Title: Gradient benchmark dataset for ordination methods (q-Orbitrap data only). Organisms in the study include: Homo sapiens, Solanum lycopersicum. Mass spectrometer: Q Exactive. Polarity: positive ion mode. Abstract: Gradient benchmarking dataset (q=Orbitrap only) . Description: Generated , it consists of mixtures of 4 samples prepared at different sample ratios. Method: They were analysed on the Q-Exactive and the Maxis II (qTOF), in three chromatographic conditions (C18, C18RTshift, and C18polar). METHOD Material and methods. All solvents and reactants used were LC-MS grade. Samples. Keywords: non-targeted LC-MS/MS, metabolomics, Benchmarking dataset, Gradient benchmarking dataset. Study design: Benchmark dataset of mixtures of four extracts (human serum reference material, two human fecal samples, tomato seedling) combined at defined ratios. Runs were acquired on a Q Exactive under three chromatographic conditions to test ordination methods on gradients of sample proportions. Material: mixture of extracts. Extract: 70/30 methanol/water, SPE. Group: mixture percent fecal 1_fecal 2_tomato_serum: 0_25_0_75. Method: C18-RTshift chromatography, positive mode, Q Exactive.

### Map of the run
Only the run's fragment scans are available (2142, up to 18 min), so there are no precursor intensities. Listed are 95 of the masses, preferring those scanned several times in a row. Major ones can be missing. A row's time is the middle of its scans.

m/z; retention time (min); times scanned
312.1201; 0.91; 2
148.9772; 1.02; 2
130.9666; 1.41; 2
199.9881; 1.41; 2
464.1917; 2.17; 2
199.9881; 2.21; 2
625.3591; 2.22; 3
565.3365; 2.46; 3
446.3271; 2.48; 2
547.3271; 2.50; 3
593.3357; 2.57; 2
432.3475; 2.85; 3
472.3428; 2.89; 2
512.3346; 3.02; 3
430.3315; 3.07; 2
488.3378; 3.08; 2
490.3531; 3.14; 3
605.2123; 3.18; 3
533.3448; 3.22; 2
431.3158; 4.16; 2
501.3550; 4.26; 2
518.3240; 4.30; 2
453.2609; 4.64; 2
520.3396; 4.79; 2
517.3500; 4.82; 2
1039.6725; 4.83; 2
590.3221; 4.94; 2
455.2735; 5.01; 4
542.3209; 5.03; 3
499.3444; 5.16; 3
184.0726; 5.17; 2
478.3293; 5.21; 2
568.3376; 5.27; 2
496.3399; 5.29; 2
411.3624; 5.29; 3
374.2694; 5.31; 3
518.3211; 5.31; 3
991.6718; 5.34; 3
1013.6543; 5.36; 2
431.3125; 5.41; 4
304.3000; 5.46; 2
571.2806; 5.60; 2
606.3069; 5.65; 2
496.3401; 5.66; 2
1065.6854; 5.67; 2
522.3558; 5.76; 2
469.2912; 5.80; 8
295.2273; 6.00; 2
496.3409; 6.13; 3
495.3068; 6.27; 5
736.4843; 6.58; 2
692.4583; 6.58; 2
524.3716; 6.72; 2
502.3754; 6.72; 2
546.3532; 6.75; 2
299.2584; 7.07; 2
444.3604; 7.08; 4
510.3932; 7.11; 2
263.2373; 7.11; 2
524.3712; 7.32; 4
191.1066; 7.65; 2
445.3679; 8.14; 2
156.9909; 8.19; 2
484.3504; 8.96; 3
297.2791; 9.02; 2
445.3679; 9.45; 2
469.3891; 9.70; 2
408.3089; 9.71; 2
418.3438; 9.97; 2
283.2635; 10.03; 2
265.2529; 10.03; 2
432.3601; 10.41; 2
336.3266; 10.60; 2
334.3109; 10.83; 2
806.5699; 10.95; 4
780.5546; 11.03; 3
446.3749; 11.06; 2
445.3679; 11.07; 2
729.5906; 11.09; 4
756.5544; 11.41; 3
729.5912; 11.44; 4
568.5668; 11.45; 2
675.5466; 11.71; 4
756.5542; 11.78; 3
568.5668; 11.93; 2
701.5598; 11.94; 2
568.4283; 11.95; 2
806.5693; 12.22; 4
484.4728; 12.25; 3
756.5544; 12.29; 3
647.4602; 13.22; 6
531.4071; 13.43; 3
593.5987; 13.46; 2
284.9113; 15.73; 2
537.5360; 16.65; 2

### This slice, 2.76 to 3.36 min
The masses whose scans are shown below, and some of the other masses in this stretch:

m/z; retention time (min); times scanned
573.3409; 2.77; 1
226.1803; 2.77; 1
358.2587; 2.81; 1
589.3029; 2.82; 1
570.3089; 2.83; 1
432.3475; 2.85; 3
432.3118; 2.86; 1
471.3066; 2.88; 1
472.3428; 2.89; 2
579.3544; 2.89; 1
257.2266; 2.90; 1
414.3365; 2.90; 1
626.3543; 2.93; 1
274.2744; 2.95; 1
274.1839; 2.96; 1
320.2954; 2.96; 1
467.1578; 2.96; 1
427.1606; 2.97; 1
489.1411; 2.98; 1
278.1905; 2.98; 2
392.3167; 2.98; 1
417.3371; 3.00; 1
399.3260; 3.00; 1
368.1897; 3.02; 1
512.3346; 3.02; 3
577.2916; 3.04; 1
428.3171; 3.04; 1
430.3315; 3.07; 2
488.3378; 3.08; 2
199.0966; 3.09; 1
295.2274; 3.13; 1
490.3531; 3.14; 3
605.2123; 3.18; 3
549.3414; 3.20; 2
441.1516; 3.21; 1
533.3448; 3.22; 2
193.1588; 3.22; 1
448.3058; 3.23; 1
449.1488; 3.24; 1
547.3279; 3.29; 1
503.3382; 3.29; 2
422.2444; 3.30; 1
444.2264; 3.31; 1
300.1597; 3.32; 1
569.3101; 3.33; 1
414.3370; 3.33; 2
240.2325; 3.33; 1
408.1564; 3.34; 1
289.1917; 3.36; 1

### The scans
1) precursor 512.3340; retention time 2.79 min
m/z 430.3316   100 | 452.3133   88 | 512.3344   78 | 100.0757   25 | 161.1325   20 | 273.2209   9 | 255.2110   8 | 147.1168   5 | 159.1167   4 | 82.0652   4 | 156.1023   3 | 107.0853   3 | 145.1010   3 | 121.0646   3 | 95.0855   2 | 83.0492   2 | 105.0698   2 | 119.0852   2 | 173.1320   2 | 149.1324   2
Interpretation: Ion C29H47NNaO5+, likely [M+Na]+ of C29H47NO5; structure open. (p = 0.94). Class: Steroids and steroid derivatives.
Peak assignments:
- 100.0757 = C5H10NO+
- 147.1168 = C11H15+
- 159.1167 = C12H15+
- 161.1325 = C12H17+
- 255.2110 = C19H27+
- 273.2209 = C19H29O+
- 430.3316 = C27H44NO3+ (C2H3NaO2 lost)
- 452.3133 = C27H43NNaO3+ (C2H4O2 lost)
- 512.3344 = C29H47NNaO5+ (precursor)
Structure candidates for C29H47NO5 [M+Na]+, most likely first:
- CC(=O)OC1CC(CO)CNC12OC1CC3C4CCC5CC(O)CCC5(C)C4CCC3(C)C1C2C (in silico): 0.15
- CC(=O)OC1CCC2(C)C(CCC3C2CCC2(C)C3CC3OC4(NCC(CO)CC4O)C(C)C32)C1 (in silico): 0.06
- not listed: 0.79

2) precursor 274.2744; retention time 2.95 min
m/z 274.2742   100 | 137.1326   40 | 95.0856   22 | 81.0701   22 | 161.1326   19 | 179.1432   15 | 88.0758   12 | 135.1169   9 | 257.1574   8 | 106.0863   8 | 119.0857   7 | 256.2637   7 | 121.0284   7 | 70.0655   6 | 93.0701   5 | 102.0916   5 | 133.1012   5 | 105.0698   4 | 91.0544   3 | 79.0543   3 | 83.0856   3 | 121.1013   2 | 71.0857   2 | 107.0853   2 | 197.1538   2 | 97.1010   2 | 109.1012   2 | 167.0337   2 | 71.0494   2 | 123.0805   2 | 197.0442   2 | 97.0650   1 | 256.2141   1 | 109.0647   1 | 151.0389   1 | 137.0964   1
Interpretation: Ion formula C16H36NO2+; adduct and structure open. (p = 1.00).
Peak assignments:
- 71.0494 = C4H7O+
- 71.0857 = C5H11+
- 79.0543 = C6H7+
- 81.0701 = C6H9+
- 83.0856 = C6H11+
- 93.0701 = C7H9+
- 95.0856 = C7H11+
- 97.1010 = C7H13+
- 107.0853 = C8H11+
- 109.1012 = C8H13+
- 121.1013 = C9H13+
- 135.1169 = C10H15+
- 137.1326 = C10H17+
- 256.2637 = C16H34NO+ (H2O lost)
- 274.2742 = C16H36NO2+ (precursor)

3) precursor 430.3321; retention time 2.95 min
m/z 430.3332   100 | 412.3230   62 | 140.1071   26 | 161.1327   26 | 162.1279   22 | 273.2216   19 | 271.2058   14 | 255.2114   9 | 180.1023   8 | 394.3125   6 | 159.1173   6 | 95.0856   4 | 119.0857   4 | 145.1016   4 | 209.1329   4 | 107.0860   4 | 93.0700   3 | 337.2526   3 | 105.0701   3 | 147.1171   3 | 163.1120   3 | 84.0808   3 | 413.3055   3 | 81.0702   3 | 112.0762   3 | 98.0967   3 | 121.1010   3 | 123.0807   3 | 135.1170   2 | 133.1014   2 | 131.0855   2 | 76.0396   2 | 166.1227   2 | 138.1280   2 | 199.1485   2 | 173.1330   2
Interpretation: Ion C27H44NO3+, likely [M+H]+ of C27H43NO3; structure open. (p = 0.92). Class: Steroids and steroid derivatives.
Peak assignments:
- 81.0702 = C6H9+
- 84.0808 = C5H10N+
- 93.0700 = C7H9+
- 95.0856 = C7H11+
- 98.0967 = C6H12N+
- 105.0701 = C8H9+
- 107.0860 = C8H11+
- 112.0762 = C6H10NO+
- 119.0857 = C9H11+
- 121.1010 = C9H13+
- 123.0807 = C8H11O+
- 135.1170 = C10H15+
- 140.1071 = C8H14NO+
- 145.1016 = C11H13+
- 147.1171 = C11H15+
- 159.1173 = C12H15+
- 161.1327 = C12H17+
- 162.1279 = C11H16N+
- 163.1120 = C11H15O+
- 180.1023 = C10H14NO2+
- 209.1329 = C16H17+
- 255.2114 = C19H27+
- 271.2058 = C19H27O+
- 273.2216 = C19H29O+
- 337.2526 = C24H33O+
- 413.3055 = C27H41O3+ (NH3 lost)
- 430.3332 = C27H44NO3+ (precursor)

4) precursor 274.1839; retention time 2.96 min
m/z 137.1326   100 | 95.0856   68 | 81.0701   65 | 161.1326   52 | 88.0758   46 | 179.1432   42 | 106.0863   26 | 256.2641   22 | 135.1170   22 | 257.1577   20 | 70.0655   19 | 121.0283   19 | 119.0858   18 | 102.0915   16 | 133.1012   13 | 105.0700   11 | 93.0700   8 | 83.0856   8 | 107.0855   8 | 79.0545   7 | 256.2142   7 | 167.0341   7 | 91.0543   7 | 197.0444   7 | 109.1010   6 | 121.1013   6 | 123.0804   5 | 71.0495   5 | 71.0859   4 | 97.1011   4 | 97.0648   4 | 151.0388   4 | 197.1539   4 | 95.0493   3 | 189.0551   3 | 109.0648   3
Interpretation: Ion formula C14H28NO2S+; adduct and structure open. (p = 0.96).
Peak assignments:
- 70.0655 = C4H8N+
- 71.0495 = C4H7O+
- 71.0859 = C5H11+
- 79.0545 = C6H7+
- 81.0701 = C6H9+
- 83.0856 = C6H11+
- 88.0758 = C4H10NO+
- 91.0543 = C7H7+
- 93.0700 = C7H9+
- 95.0856 = C7H11+
- 97.1011 = C7H13+
- 102.0915 = C5H12NO+
- 105.0700 = C8H9+
- 106.0863 = C4H12NO2+
- 107.0855 = C8H11+
- 109.1010 = C8H13+
- 119.0858 = C9H11+
- 121.1013 = C9H13+
- 123.0804 = C8H11O+
- 133.1012 = C10H13+
- 135.1170 = C10H15+
- 137.1326 = C10H17+
- 161.1326 = C12H17+
- 179.1432 = C12H19O+
- 257.1577 = C14H25O2S+ (NH3 lost)

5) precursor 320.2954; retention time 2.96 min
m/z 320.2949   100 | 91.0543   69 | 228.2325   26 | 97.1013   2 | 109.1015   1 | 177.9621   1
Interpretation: Ion C21H38NO+, likely [M]+ of C21H38NO; structure open. (p = 0.91). Class: Benzene and substituted derivatives.
Peak assignments:
- 91.0543 = C7H7+
- 228.2325 = C14H30NO+ (C7H8 lost)
- 320.2949 = C21H38NO+ (precursor)

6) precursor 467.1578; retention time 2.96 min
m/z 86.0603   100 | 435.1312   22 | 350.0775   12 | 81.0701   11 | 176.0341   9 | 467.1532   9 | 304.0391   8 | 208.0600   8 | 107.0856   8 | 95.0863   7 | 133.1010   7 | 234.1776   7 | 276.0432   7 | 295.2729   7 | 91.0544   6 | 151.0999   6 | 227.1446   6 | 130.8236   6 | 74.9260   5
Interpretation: Ion C22H28ClN2O7+, likely [M+H]+ of C22H27ClN2O7; structure open. (p = 0.94).
Peak assignments:
- 81.0701 = C6H9+
- 86.0603 = C4H8NO+
- 91.0544 = C7H7+
- 95.0863 = C7H11+
- 107.0856 = C8H11+
- 133.1010 = C10H13+
- 151.0999 = C6H16ClN2+
- 176.0341 = C9H6NO3+
- 208.0600 = C10H10NO4+
- 276.0432 = C14H11ClNO3+
- 435.1312 = C21H24ClN2O6+ (CH4O lost)
- 467.1532 = C22H28ClN2O7+ (precursor)

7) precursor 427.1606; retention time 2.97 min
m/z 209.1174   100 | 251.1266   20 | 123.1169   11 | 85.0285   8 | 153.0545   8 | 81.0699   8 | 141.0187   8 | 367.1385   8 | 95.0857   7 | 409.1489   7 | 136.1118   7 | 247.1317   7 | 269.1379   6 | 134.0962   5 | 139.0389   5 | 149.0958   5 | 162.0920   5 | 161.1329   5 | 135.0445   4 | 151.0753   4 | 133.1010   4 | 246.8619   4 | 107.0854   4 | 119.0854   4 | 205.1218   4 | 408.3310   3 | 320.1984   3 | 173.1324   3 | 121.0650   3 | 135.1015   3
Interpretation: Ion formula C20H27O10+; adduct and structure open. (p = 0.98).
Peak assignments:
- 81.0699 = C6H9+
- 85.0285 = C4H5O2+
- 95.0857 = C7H11+
- 123.1169 = C9H15+
- 133.1010 = C10H13+
- 135.0445 = C8H7O2+
- 139.0389 = C7H7O3+
- 141.0187 = C6H5O4+
- 149.0958 = C10H13O+
- 151.0753 = C9H11O2+
- 153.0545 = C8H9O3+
- 161.1329 = C12H17+
- 209.1174 = C12H17O3+
- 269.1379 = C14H21O5+
- 367.1385 = C18H23O8+ (C2H4O2 lost)
- 409.1489 = C20H25O9+ (H2O lost)

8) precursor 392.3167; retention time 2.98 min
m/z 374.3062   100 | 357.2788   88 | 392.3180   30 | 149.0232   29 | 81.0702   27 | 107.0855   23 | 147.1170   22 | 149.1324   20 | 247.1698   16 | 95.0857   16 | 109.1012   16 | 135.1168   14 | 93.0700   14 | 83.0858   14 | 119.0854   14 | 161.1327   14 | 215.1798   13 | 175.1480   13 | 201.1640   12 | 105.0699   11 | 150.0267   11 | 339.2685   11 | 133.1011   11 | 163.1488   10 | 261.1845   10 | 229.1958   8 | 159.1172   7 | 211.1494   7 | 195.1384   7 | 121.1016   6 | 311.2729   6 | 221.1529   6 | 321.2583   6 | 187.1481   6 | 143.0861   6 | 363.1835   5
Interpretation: [M+H]+ of C24H41NO3; a weak lead is CC(CCC(=O)O)C1CCC2C3C(O)CC4CC(N)CCC4(C)C3CCC12C or something close to it. (p = 0.51). Class: Steroids and steroid derivatives.
Peak assignments:
- 81.0702 = C6H9+
- 83.0858 = C6H11+
- 93.0700 = C7H9+
- 95.0857 = C7H11+
- 105.0699 = C8H9+
- 107.0855 = C8H11+
- 109.1012 = C8H13+
- 119.0854 = C9H11+
- 121.1016 = C9H13+
- 133.1011 = C10H13+
- 135.1168 = C10H15+
- 143.0861 = C11H11+
- 147.1170 = C11H15+
- 149.0232 = C8H5O3+
- 149.1324 = C11H17+
- 159.1172 = C12H15+
- 161.1327 = C12H17+
- 163.1488 = C12H19+
- 175.1480 = C13H19+
- 187.1481 = C14H19+
- 195.1384 = C12H19O2+
- 201.1640 = C15H21+
- 215.1798 = C16H23+
- 221.1529 = C14H21O2+
- 229.1958 = C17H25+
- 247.1698 = C16H23O2+
- 261.1845 = C17H25O2+
- 311.2729 = C23H35+
- 321.2583 = C24H33+
- 339.2685 = C24H35O+ (2 H2O + NH3 lost)
- 357.2788 = C24H37O2+ (H2O + NH3 lost)
- 374.3062 = C24H40NO2+ (H2O lost)
- 392.3180 = C24H42NO3+ (precursor)
Structure candidates for C24H41NO3 [M+H]+, most likely first:
- CC(CCC(=O)O)C1CCC2C3C(O)CC4CC(N)CCC4(C)C3CCC12C: 0.07
- CC(CCC(=O)O)C1CCC2C3CCC4CC(N)CCC4(C)C3CC(O)C12C: 0.07
- not listed: 0.86

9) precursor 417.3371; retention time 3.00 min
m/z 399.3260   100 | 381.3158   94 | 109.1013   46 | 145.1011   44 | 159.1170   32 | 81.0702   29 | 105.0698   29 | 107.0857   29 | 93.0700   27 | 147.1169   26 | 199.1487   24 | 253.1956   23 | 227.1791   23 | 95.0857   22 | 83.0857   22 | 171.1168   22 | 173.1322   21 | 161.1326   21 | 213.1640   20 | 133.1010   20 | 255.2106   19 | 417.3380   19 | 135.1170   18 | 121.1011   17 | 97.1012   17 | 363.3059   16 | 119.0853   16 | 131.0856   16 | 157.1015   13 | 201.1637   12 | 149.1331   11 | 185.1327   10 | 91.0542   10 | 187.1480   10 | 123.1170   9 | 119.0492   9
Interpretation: Ion formula C27H45O3+; adduct and structure open. (p = 1.00). Class: Steroids and steroid derivatives.
Peak assignments:
- 81.0702 = C6H9+
- 83.0857 = C6H11+
- 91.0542 = C7H7+
- 93.0700 = C7H9+
- 95.0857 = C7H11+
- 97.1012 = C7H13+
- 105.0698 = C8H9+
- 107.0857 = C8H11+
- 109.1013 = C8H13+
- 119.0492 = C8H7O+
- 119.0853 = C9H11+
- 121.1011 = C9H13+
- 123.1170 = C9H15+
- 131.0856 = C10H11+
- 133.1010 = C10H13+
- 135.1170 = C10H15+
- 145.1011 = C11H13+
- 147.1169 = C11H15+
- 149.1331 = C11H17+
- 157.1015 = C12H13+
- 159.1170 = C12H15+
- 161.1326 = C12H17+
- 171.1168 = C13H15+
- 173.1322 = C13H17+
- 185.1327 = C14H17+
- 187.1480 = C14H19+
- 199.1487 = C15H19+
- 201.1637 = C15H21+
- 213.1640 = C16H21+
- 227.1791 = C17H23+
- 255.2106 = C19H27+
- 363.3059 = C27H39+ (3 H2O lost)
- 381.3158 = C27H41O+ (2 H2O lost)
- 399.3260 = C27H43O2+ (H2O lost)
- 417.3380 = C27H45O3+ (precursor)

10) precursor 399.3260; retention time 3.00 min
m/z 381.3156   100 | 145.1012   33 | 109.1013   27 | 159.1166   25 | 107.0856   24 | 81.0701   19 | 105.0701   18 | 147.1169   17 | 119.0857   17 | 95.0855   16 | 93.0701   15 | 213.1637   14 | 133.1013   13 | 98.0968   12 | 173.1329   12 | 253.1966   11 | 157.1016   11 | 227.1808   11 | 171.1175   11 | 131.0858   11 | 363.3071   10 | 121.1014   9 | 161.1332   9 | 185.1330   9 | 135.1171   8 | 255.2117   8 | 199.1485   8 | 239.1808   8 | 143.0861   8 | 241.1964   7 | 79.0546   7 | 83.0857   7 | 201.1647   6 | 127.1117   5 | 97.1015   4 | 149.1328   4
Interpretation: Ion formula C27H43O2+; adduct and structure open. (p = 1.00). Class: Steroids and steroid derivatives.
Peak assignments:
- 79.0546 = C6H7+
- 81.0701 = C6H9+
- 83.0857 = C6H11+
- 93.0701 = C7H9+
- 95.0855 = C7H11+
- 97.1015 = C7H13+
- 105.0701 = C8H9+
- 107.0856 = C8H11+
- 109.1013 = C8H13+
- 119.0857 = C9H11+
- 121.1014 = C9H13+
- 127.1117 = C8H15O+
- 131.0858 = C10H11+
- 133.1013 = C10H13+
- 135.1171 = C10H15+
- 143.0861 = C11H11+
- 145.1012 = C11H13+
- 147.1169 = C11H15+
- 149.1328 = C11H17+
- 157.1016 = C12H13+
- 159.1166 = C12H15+
- 161.1332 = C12H17+
- 171.1175 = C13H15+
- 173.1329 = C13H17+
- 185.1330 = C14H17+
- 199.1485 = C15H19+
- 201.1647 = C15H21+
- 213.1637 = C16H21+
- 255.2117 = C19H27+
- 381.3156 = C27H41O+ (H2O lost)

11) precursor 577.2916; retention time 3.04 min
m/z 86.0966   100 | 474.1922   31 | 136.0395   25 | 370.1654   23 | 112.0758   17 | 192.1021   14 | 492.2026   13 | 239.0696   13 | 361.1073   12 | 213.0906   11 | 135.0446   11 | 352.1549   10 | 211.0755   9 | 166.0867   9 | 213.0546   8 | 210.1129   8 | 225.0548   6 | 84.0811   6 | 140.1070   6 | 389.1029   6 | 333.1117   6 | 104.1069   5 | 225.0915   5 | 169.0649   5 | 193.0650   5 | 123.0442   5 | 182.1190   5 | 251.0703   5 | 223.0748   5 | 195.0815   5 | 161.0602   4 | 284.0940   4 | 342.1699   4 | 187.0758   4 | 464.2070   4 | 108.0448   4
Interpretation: Ion C33H41N2O7+, likely [M+H]+ of C33H40N2O7; structure open. (p = 0.75).
Peak assignments:
- 84.0811 = C5H10N+
- 86.0966 = C5H12N+
- 104.1069 = C5H14NO+
- 112.0758 = C6H10NO+
- 123.0442 = C7H7O2+
- 135.0446 = C8H7O2+
- 136.0395 = C7H6NO2+
- 140.1070 = C8H14NO+
- 166.0867 = C9H12NO2+
- 169.0649 = C12H9O+
- 192.1021 = C11H14NO2+
- 193.0650 = C14H9O+
- 195.0815 = C14H11O+
- 210.1129 = C11H16NO3+
- 211.0755 = C14H11O2+
- 213.0546 = C13H9O3+
- 213.0906 = C14H13O2+
- 223.0748 = C15H11O2+
- 225.0548 = C14H9O3+
- 225.0915 = C15H13O2+
- 239.0696 = C15H11O3+
- 251.0703 = C16H11O3+
- 333.1117 = C21H17O4+
- 352.1549 = C21H22NO4+
- 361.1073 = C22H17O5+
- 370.1654 = C21H24NO5+
- 389.1029 = C23H17O6+
- 474.1922 = C28H28NO6+
- 492.2026 = C28H30NO7+ (C5H11N lost)

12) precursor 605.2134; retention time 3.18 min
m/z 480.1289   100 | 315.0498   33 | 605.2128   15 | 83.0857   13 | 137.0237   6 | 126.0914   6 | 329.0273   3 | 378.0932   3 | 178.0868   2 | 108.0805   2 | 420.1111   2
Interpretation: Fragments with one fitting formula: 126.0914 C7H12NO+, 83.0857 C6H11+.

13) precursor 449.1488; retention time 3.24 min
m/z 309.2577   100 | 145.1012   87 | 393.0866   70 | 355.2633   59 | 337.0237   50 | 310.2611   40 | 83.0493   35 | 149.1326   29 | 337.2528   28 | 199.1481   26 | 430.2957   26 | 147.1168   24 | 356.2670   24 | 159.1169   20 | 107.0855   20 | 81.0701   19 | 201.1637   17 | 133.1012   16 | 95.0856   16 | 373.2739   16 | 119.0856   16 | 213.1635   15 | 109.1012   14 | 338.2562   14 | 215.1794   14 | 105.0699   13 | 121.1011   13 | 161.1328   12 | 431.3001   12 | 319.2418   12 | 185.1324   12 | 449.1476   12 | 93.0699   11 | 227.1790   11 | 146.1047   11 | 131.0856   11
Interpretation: Mass differences fit C4H8 to 393.0866. Fragments with one fitting formula: 161.1328 C12H17+, 159.1169 C12H15+, 149.1326 C11H17+, 147.1168 C11H15+, 145.1012 C11H13+, 133.1012 C10H13+, 131.0856 C10H11+, 121.1011 C9H13+, 119.0856 C9H11+, 109.1012 C8H13+, 107.0855 C8H11+, 105.0699 C8H9+, 95.0856 C7H11+, 93.0699 C7H9+, 83.0493 C5H7O+, 81.0701 C6H9+.

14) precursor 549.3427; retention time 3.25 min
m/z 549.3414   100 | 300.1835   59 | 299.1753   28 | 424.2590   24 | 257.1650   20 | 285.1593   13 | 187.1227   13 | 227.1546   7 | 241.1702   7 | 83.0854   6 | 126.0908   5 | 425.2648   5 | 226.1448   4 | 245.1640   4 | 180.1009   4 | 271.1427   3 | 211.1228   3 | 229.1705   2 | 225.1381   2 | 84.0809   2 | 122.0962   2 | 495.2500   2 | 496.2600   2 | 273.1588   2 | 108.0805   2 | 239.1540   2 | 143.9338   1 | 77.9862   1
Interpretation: Best ion formula, uncertain: C32H45N4O4+. (p = 0.58).
Peak assignments:
- 83.0854 = C6H11+
- 126.0908 = C7H12NO+
- 187.1227 = C12H15N2+
- 211.1228 = C14H15N2+
- 226.1448 = C12H20NO3+
- 227.1546 = C15H19N2+
- 229.1705 = C15H21N2+
- 241.1702 = C16H21N2+
- 245.1640 = C15H21N2O+
- 257.1650 = C16H21N2O+
- 285.1593 = C17H21N2O2+
- 299.1753 = C18H23N2O2+
- 300.1835 = C18H24N2O2+•
- 424.2590 = C25H34N3O3+
- 549.3414 = C32H45N4O4+ (precursor)

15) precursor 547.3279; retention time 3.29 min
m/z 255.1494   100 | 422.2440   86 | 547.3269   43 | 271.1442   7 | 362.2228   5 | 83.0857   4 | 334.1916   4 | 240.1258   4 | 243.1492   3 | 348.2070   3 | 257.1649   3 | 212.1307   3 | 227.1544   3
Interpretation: Ion C32H43N4O4+, likely [M+H]+ of C32H42N4O4; structure open. (p = 0.76). Class: Tetrapyrroles and derivatives.
Peak assignments:
- 83.0857 = C6H11+
- 255.1494 = C16H19N2O+
- 271.1442 = C16H19N2O2+
- 334.1916 = C21H24N3O+
- 362.2228 = C23H28N3O+
- 422.2440 = C25H32N3O3+
- 547.3269 = C32H43N4O4+ (precursor)

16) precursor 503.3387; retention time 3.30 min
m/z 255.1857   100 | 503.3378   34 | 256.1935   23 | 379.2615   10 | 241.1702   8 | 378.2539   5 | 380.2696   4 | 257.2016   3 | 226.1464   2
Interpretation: Ranked ion formulas (unconfirmed): C31H43N4O2+, score 0.17.

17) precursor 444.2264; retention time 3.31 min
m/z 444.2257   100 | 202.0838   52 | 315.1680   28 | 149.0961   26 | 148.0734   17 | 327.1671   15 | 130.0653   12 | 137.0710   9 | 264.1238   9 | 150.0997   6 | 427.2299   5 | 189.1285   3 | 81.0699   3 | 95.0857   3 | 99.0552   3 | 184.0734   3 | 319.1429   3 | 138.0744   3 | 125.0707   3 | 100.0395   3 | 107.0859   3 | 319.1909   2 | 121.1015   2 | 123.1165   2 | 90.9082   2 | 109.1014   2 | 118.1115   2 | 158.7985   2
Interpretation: Best ion formula, uncertain: C25H31N3NaO3+. A better scan would help confirm this. (p = 0.85).
Peak assignments:
- 81.0699 = C6H9+
- 95.0857 = C7H11+
- 99.0552 = C4H7N2O+
- 100.0395 = C4H6NO2+
- 107.0859 = C8H11+
- 121.1015 = C9H13+
- 125.0707 = C6H9N2O+
- 130.0653 = C9H8N+
- 137.0710 = C7H9N2O+
- 148.0734 = C7H11NNaO+
- 149.0961 = C10H13O+
- 202.0838 = C10H13NNaO2+
- 264.1238 = C15H17N2NaO+•
- 315.1680 = C16H24N2NaO3+
- 319.1429 = C18H20N2NaO2+
- 327.1671 = C17H24N2NaO3+
- 444.2257 = C25H31N3NaO3+ (precursor)

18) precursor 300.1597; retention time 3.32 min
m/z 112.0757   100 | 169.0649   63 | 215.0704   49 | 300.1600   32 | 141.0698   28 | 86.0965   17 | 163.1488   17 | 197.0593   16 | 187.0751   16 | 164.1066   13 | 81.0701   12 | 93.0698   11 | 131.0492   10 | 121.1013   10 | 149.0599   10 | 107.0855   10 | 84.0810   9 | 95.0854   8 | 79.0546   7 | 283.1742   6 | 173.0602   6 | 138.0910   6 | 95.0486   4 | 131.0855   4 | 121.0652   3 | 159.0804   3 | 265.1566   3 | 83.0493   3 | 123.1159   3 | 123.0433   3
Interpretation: [M+H]+ of C18H21NO3; best candidate, uncertain: O=C(C=CC=CC=Cc1ccc(O)c(O)c1)N1CCCCC1. (p = 0.52).
Peak assignments:
- 79.0546 = C6H7+
- 81.0701 = C6H9+
- 84.0810 = C5H10N+
- 86.0965 = C5H12N+
- 93.0698 = C7H9+
- 95.0854 = C7H11+
- 107.0855 = C8H11+
- 112.0757 = C6H10NO+
- 121.1013 = C9H13+
- 131.0492 = C9H7O+
- 138.0910 = C8H12NO+
- 141.0698 = C11H9+
- 149.0599 = C9H9O2+
- 163.1488 = C12H19+
- 164.1066 = C10H14NO+
- 169.0649 = C12H9O+
- 173.0602 = C11H9O2+
- 187.0751 = C12H11O2+
- 197.0593 = C13H9O2+
- 215.0704 = C13H11O3+ (C5H11N lost)
- 300.1600 = C18H22NO3+ (precursor)
Structure candidates for C18H21NO3 [M+H]+, most likely first:
- O=C(C=CC=CC=Cc1ccc(O)c(O)c1)N1CCCCC1: 0.52
- not listed: 0.48

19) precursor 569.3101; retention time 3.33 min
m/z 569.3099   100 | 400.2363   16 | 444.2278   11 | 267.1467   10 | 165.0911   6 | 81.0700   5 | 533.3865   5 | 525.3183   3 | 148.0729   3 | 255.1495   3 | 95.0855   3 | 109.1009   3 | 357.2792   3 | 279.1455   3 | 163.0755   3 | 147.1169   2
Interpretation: Elutes with scan 15, and the two masses fit one molecule, C32H42N4O4, as [M+H]+ there and [M+Na]+ here. The ion is then C32H42N4NaO4+.
Peak assignments:
- 81.0700 = C6H9+
- 95.0855 = C7H11+
- 109.1009 = C8H13+
- 147.1169 = C11H15+
- 148.0729 = C7H11NNaO+
- 163.0755 = C10H11O2+
- 165.0911 = C10H13O2+
- 255.1495 = C16H19N2O+
- 267.1467 = C15H20N2NaO+
- 279.1455 = C13H19N4O3+
- 357.2792 = C24H37O2+
- 400.2363 = C24H31N3NaO+
- 444.2278 = C27H30N3O3+
- 525.3183 = C31H42N4NaO2+ (CO2 lost)
- 569.3099 = C32H42N4NaO4+ (precursor)

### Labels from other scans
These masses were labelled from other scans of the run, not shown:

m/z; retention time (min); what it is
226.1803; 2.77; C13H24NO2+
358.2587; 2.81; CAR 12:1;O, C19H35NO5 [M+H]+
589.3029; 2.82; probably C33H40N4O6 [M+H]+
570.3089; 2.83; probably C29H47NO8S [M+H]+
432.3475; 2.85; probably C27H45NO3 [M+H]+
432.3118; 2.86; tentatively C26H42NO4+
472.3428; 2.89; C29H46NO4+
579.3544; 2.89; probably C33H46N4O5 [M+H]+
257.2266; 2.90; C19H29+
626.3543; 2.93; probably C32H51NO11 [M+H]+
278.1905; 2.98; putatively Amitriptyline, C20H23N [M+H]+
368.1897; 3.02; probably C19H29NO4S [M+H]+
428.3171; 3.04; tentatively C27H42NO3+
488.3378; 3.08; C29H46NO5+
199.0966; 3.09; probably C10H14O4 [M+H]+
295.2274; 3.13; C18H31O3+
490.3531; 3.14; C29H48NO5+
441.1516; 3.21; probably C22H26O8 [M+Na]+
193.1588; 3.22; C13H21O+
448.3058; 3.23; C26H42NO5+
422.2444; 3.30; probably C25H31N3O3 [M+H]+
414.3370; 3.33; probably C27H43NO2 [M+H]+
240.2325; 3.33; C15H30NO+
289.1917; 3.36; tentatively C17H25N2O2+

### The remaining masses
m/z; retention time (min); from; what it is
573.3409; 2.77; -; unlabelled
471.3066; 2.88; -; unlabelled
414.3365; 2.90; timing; probably [M+H-H2O]+ of the molecule that gives 432.3475 (C27H45NO3)
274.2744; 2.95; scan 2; C16H36NO2+
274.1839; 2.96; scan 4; C14H28NO2S+
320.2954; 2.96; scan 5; probably C21H38NO [M]+
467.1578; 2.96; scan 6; probably C22H27ClN2O7 [M+H]+
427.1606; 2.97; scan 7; C20H27O10+
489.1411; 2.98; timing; probably [M+Na]+ of the molecule that gives 467.1578 (C22H27ClN2O7)
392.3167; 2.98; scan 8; tentatively CC(CCC(=O)O)C1CCC2C3C(O)CC4CC(N)CCC4(C)C3CCC12C or an isomer, C24H41NO3 [M+H]+
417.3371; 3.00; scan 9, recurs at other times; C27H45O3+ (perhaps background, or a peak's tail)
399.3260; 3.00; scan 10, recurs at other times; C27H43O2+ (perhaps background, or a peak's tail)
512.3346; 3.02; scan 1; probably C29H47NO5 [M+Na]+
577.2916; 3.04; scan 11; probably C33H40N2O7 [M+H]+
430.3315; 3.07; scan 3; probably C27H43NO3 [M+H]+
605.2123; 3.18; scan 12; unlabelled
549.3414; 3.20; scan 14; tentatively C32H45N4O4+
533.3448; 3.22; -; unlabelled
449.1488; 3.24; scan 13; unlabelled
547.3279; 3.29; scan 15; probably C32H42N4O4 [M+H]+
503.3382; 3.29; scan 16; unlabelled
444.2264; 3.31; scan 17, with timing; probably [M+Na]+ of the molecule that gives 422.2444 (C25H31N3O3)
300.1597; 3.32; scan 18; tentatively O=C(C=CC=CC=Cc1ccc(O)c(O)c1)N1CCCCC1, C18H21NO3 [M+H]+
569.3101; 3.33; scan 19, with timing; probably [M+Na]+ of the molecule that gives 547.3279 (C32H42N4O4)
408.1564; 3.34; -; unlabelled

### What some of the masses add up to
- At 2.85 min, 2 masses probably come from one molecule, C27H45NO3: 432.3475 [M+H]+ and 414.3365 [M+H-H2O]+.
- At 2.96 min, 2 masses probably come from one molecule, C22H27ClN2O7: 467.1578 [M+H]+ and 489.1411 [M+Na]+.
- At 3.29 min, 2 masses probably come from one molecule, C32H42N4O4: 547.3279 [M+H]+ and 569.3101 [M+Na]+.
- At 3.30 min, 2 masses probably come from one molecule, C25H31N3O3: 422.2444 [M+H]+ and 444.2264 [M+Na]+.